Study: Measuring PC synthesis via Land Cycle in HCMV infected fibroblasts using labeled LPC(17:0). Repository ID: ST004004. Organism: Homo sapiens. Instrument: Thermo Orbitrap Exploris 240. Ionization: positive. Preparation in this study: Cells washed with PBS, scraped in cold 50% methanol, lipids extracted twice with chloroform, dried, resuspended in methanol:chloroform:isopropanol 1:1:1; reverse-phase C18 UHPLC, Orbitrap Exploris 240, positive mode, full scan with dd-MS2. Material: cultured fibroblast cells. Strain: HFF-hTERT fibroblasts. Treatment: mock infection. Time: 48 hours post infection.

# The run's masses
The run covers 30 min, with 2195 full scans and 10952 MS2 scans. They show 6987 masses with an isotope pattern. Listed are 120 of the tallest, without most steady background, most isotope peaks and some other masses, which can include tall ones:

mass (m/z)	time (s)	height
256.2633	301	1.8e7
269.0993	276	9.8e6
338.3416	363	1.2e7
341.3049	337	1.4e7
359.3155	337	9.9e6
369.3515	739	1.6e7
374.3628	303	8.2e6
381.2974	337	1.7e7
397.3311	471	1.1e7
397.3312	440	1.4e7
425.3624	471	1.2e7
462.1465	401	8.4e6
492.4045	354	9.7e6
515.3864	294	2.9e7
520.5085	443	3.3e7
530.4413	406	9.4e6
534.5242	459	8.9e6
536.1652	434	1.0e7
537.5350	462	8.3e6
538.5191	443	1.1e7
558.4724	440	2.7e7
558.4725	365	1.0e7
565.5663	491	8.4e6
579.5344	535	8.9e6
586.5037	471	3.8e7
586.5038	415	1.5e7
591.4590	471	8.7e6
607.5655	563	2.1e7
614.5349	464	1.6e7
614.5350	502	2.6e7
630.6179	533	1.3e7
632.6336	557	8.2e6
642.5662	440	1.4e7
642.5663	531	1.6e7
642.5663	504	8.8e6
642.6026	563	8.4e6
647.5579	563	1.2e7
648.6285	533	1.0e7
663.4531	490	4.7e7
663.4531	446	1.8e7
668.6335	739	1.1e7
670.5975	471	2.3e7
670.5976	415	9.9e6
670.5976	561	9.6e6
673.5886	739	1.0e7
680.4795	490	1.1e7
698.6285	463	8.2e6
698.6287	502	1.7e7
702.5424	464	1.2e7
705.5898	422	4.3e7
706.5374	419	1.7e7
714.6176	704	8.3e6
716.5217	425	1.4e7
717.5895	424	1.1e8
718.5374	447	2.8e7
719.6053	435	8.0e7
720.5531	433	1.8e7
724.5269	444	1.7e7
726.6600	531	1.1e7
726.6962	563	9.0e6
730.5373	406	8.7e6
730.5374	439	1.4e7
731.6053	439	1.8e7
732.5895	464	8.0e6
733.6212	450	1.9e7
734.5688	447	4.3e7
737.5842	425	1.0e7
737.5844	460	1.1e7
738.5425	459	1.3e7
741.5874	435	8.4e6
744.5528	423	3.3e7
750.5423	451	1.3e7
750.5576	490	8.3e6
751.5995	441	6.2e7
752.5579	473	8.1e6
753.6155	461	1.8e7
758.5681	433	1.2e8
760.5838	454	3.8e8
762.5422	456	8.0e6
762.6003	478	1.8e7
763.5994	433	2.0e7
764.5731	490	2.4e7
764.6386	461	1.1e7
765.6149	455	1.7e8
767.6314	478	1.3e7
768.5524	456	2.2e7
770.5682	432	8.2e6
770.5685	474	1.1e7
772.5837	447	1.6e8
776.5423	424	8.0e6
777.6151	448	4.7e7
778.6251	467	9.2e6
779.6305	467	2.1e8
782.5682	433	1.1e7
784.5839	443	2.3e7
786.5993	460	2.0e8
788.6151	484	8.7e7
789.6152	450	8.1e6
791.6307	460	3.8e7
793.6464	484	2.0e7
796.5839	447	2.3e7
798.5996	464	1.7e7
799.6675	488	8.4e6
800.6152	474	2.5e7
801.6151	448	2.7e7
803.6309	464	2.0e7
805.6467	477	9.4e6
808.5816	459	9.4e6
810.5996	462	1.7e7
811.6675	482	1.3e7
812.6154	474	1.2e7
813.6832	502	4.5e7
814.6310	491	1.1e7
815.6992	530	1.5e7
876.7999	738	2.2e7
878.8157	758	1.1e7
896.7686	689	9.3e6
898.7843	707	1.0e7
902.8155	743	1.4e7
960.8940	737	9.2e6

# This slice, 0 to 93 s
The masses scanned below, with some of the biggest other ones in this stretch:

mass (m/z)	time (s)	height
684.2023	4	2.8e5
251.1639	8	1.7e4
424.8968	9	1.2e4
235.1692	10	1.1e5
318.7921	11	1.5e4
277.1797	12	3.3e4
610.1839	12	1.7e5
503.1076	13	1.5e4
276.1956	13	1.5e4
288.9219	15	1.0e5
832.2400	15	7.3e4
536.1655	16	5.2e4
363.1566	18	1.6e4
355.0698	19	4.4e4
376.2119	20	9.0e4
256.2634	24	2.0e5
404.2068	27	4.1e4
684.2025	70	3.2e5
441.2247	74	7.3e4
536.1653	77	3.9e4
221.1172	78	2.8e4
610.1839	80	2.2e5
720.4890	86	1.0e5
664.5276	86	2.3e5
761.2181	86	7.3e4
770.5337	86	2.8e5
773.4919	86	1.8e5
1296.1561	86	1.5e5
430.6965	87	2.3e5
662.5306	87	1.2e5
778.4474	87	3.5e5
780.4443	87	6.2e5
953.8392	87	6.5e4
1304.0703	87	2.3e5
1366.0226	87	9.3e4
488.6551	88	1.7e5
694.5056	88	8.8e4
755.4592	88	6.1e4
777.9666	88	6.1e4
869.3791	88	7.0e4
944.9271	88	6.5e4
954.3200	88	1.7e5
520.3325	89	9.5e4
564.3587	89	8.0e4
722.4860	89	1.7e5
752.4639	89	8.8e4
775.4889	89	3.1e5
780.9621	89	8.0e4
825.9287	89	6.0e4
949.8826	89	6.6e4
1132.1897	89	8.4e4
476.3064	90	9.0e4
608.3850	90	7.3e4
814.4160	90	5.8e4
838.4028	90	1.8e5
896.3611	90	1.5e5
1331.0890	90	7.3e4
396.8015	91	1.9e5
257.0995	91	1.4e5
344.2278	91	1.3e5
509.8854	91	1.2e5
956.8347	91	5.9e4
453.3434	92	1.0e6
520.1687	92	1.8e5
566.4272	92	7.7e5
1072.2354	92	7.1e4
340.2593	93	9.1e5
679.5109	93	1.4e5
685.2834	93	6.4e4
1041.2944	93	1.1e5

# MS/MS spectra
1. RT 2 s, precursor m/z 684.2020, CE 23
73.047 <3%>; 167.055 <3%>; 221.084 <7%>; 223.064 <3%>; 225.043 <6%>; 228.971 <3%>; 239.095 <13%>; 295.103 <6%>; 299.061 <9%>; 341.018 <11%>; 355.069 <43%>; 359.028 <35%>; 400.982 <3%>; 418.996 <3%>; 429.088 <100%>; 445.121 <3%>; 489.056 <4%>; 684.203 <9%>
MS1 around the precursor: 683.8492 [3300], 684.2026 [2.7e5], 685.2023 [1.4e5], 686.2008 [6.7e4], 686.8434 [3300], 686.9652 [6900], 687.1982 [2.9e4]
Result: Reads as siloxane background ion. (p = 0.95)

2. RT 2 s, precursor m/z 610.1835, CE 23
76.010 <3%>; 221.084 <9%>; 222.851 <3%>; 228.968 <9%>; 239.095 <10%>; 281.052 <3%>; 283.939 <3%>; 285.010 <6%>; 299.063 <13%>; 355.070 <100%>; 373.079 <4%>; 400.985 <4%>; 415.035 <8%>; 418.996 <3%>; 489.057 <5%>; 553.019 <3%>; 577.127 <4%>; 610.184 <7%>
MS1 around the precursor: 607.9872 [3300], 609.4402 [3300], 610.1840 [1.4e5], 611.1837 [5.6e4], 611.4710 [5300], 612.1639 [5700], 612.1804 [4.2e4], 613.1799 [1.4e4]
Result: Reads as siloxane background ion. (p = 0.95)

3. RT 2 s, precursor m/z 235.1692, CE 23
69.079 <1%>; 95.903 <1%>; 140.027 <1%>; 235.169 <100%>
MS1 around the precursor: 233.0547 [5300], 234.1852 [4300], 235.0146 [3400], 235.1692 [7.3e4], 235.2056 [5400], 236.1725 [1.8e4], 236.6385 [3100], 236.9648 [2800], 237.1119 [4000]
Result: Ion formula probably C15H23O2+.

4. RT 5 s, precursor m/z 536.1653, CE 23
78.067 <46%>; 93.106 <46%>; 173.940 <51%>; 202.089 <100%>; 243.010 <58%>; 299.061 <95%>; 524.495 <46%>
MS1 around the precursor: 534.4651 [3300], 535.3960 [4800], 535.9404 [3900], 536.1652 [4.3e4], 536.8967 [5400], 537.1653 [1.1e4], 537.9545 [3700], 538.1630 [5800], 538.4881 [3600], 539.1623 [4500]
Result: Reads as siloxane background ion. This scan alone may not settle the call. (p = 0.93)

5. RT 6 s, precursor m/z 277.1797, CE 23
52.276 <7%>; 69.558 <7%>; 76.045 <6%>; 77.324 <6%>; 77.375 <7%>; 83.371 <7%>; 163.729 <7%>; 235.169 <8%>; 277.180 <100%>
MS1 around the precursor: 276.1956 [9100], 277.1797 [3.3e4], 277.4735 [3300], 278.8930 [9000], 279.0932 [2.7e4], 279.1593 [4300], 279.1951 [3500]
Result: Precursor loses C2H2O to 235.169. Ion formula probably C17H25O3+. This scan alone may not settle the call.

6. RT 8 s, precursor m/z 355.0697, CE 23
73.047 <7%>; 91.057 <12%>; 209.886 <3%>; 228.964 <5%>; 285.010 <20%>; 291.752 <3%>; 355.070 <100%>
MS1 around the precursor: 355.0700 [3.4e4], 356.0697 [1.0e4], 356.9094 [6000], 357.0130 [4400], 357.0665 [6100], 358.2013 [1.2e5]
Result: Reads as siloxane background ion. (p = 0.95)

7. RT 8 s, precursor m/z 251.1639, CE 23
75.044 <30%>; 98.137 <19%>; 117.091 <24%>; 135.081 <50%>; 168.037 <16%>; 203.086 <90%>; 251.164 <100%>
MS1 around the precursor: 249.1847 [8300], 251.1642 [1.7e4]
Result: Assigned product ions: 135.081 C9H11O+, 117.091 C6H13O2+, 75.044 C3H7O2+. Ion formula probably C15H23O3+.

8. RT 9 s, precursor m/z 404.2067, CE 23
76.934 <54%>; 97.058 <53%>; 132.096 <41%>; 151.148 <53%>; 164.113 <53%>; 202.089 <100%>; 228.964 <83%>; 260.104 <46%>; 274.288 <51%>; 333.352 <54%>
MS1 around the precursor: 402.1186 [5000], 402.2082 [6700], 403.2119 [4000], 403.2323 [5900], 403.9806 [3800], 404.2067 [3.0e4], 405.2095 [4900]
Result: Ion formula probably C22H30NO6+. This ion alone may not settle the call. Some main peaks are unassigned, so the spectrum may be mixed.

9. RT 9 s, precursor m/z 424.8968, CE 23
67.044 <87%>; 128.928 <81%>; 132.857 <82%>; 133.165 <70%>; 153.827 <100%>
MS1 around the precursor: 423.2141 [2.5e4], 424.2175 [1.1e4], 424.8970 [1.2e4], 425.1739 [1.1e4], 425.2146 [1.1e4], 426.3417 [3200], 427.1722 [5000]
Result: Reads as inorganic or metal-containing ion. (p = 0.65) The spectrum may be mixed.

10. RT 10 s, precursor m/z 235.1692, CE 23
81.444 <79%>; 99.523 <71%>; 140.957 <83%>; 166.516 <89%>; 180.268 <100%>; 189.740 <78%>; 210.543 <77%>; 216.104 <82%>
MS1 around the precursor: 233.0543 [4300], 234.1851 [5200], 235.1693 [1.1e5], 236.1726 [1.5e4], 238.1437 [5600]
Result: Ion formula C15H23O2+; adduct and structure open. This scan alone may not settle the call. Some main peaks are unassigned, so the spectrum may be mixed.

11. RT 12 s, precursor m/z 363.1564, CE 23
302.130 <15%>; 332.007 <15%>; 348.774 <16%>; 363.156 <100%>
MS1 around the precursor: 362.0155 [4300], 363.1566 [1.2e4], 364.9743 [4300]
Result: Ion formula probably C21H24NaO4+. This ion alone may not settle the call.

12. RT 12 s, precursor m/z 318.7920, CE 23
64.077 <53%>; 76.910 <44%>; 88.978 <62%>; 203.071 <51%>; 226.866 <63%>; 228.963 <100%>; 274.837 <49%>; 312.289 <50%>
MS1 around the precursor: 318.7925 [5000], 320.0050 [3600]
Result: Reads as inorganic or metal-containing ion. (p = 0.65)

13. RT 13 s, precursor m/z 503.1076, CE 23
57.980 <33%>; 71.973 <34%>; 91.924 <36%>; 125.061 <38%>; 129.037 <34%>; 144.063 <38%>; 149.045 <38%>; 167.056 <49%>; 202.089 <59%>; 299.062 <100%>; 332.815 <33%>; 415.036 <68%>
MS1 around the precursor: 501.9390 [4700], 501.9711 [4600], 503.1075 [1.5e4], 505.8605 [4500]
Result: Reads as siloxane background ion. This scan alone may not settle the call. (p = 0.93)

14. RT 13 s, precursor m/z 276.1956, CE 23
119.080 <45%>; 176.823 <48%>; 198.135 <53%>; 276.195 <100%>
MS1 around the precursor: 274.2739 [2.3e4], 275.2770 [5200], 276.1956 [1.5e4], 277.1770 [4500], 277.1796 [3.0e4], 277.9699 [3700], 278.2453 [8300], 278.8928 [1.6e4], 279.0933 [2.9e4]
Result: Ion formula probably C17H26NO2+. Some main peaks are unassigned, so the spectrum may be mixed.

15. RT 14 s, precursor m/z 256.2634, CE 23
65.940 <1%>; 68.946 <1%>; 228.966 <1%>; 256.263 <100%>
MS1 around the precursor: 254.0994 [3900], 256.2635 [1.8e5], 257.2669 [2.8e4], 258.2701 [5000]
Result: Ion formula probably C16H34NO+.

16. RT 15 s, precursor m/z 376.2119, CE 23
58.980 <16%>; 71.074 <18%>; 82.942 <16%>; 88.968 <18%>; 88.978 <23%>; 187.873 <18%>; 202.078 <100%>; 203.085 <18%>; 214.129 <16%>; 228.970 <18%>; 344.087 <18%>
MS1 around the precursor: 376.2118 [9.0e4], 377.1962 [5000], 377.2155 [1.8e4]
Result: Tentative formulas, best first: C21H30NO5+ 0.17. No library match.

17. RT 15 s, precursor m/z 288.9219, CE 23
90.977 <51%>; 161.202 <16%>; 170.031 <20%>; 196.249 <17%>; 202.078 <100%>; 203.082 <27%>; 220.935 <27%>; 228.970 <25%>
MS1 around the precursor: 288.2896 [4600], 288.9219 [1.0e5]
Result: Reads as inorganic or metal-containing ion. This scan alone may not settle the call. (p = 0.78)

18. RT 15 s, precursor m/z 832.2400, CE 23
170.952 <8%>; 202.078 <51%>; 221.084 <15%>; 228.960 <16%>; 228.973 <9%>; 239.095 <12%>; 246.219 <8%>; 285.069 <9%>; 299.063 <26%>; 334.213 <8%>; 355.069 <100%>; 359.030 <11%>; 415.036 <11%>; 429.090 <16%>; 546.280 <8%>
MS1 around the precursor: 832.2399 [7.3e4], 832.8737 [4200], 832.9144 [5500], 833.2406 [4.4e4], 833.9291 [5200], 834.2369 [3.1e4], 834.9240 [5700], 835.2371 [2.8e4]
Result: Reads as siloxane background ion. (p = 0.95)

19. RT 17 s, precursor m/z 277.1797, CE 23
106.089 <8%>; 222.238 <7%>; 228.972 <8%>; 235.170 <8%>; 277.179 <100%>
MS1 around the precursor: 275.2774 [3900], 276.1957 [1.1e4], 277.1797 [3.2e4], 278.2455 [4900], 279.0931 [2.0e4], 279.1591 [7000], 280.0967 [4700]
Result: Precursor loses C2H2O to 235.170. Ion formula C17H25O3+; adduct and structure open.

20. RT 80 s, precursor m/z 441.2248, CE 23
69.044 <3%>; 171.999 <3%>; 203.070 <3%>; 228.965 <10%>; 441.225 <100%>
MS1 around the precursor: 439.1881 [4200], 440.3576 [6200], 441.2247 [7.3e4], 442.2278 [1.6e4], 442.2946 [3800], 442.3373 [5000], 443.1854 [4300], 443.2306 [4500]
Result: Ion formula probably C24H34NaO6+.

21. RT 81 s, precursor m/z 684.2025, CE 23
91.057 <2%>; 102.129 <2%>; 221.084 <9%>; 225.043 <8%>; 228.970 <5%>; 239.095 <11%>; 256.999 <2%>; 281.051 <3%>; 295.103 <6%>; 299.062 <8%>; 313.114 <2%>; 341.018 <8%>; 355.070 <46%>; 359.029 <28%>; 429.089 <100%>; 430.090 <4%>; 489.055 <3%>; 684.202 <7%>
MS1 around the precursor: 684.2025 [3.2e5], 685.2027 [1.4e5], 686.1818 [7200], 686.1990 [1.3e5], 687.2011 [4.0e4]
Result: Reads as siloxane background ion. (p = 0.95)

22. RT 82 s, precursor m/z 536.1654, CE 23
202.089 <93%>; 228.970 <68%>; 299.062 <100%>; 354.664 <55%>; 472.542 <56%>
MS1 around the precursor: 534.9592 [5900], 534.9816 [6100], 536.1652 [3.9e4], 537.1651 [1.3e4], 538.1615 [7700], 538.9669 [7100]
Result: Reads as siloxane background ion. This scan alone may not settle the call. (p = 0.93)

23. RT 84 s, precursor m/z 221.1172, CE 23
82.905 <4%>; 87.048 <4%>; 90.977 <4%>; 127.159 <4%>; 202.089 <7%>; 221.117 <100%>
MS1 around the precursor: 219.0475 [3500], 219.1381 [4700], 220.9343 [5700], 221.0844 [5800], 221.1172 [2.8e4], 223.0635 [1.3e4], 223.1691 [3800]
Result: Ion formula probably C13H17O3+. Possibly formed in the source.

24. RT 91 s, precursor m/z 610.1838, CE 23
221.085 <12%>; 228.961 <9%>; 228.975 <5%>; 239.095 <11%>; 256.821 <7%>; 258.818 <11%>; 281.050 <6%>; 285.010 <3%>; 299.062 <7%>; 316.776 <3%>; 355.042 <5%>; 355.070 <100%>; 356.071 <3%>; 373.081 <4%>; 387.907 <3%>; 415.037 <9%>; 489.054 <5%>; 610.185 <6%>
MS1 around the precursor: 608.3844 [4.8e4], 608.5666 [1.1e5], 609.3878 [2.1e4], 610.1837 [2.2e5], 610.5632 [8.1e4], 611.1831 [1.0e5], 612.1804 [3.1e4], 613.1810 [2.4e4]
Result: Reads as siloxane background ion. (p = 0.95)

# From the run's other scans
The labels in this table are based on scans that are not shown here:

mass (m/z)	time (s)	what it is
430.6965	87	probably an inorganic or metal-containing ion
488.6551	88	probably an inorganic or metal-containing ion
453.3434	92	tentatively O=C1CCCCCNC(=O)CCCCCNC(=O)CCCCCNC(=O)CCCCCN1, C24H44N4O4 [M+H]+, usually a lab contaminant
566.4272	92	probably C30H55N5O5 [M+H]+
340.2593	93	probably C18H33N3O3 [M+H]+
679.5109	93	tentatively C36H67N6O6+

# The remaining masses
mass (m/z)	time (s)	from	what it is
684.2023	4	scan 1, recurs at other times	probably a siloxane background ion (perhaps background, or a peak's tail)
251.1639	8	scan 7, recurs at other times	tentatively C15H23O3+ (perhaps background, or a peak's tail)
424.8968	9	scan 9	probably an inorganic or metal-containing ion
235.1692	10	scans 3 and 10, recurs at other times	tentatively C15H23O2+ (perhaps background, or a peak's tail)
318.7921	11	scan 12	probably an inorganic or metal-containing ion
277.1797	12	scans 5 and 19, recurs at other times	tentatively C17H25O3+ (perhaps background, or a peak's tail)
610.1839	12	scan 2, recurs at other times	probably a siloxane background ion (perhaps background, or a peak's tail)
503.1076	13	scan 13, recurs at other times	probably a siloxane background ion (perhaps background, or a peak's tail)
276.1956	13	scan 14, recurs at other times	tentatively C17H26NO2+ (the spectrum may be mixed) (perhaps background, or a peak's tail)
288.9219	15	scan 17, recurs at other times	probably an inorganic or metal-containing ion (perhaps background, or a peak's tail)
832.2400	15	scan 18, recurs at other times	probably a siloxane background ion (perhaps background, or a peak's tail)
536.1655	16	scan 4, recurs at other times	probably a siloxane background ion (perhaps background, or a peak's tail)
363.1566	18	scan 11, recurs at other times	tentatively C21H24NaO4+ (perhaps background, or a peak's tail)
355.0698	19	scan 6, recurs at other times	probably a siloxane background ion (perhaps background, or a peak's tail)
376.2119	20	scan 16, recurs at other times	no label (perhaps background, or a peak's tail)
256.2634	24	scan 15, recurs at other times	tentatively C16H34NO+ (perhaps background, or a peak's tail)
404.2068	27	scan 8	tentatively C22H30NO6+ (the spectrum may be mixed)
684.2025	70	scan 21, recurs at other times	probably a siloxane background ion (perhaps background, or a peak's tail)
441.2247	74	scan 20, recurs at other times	tentatively C24H34NaO6+ (perhaps background, or a peak's tail)
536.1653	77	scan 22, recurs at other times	probably a siloxane background ion (perhaps background, or a peak's tail)
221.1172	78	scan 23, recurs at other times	tentatively C13H17O3+ (perhaps background, or a peak's tail)
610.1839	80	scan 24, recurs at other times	probably a siloxane background ion (perhaps background, or a peak's tail)
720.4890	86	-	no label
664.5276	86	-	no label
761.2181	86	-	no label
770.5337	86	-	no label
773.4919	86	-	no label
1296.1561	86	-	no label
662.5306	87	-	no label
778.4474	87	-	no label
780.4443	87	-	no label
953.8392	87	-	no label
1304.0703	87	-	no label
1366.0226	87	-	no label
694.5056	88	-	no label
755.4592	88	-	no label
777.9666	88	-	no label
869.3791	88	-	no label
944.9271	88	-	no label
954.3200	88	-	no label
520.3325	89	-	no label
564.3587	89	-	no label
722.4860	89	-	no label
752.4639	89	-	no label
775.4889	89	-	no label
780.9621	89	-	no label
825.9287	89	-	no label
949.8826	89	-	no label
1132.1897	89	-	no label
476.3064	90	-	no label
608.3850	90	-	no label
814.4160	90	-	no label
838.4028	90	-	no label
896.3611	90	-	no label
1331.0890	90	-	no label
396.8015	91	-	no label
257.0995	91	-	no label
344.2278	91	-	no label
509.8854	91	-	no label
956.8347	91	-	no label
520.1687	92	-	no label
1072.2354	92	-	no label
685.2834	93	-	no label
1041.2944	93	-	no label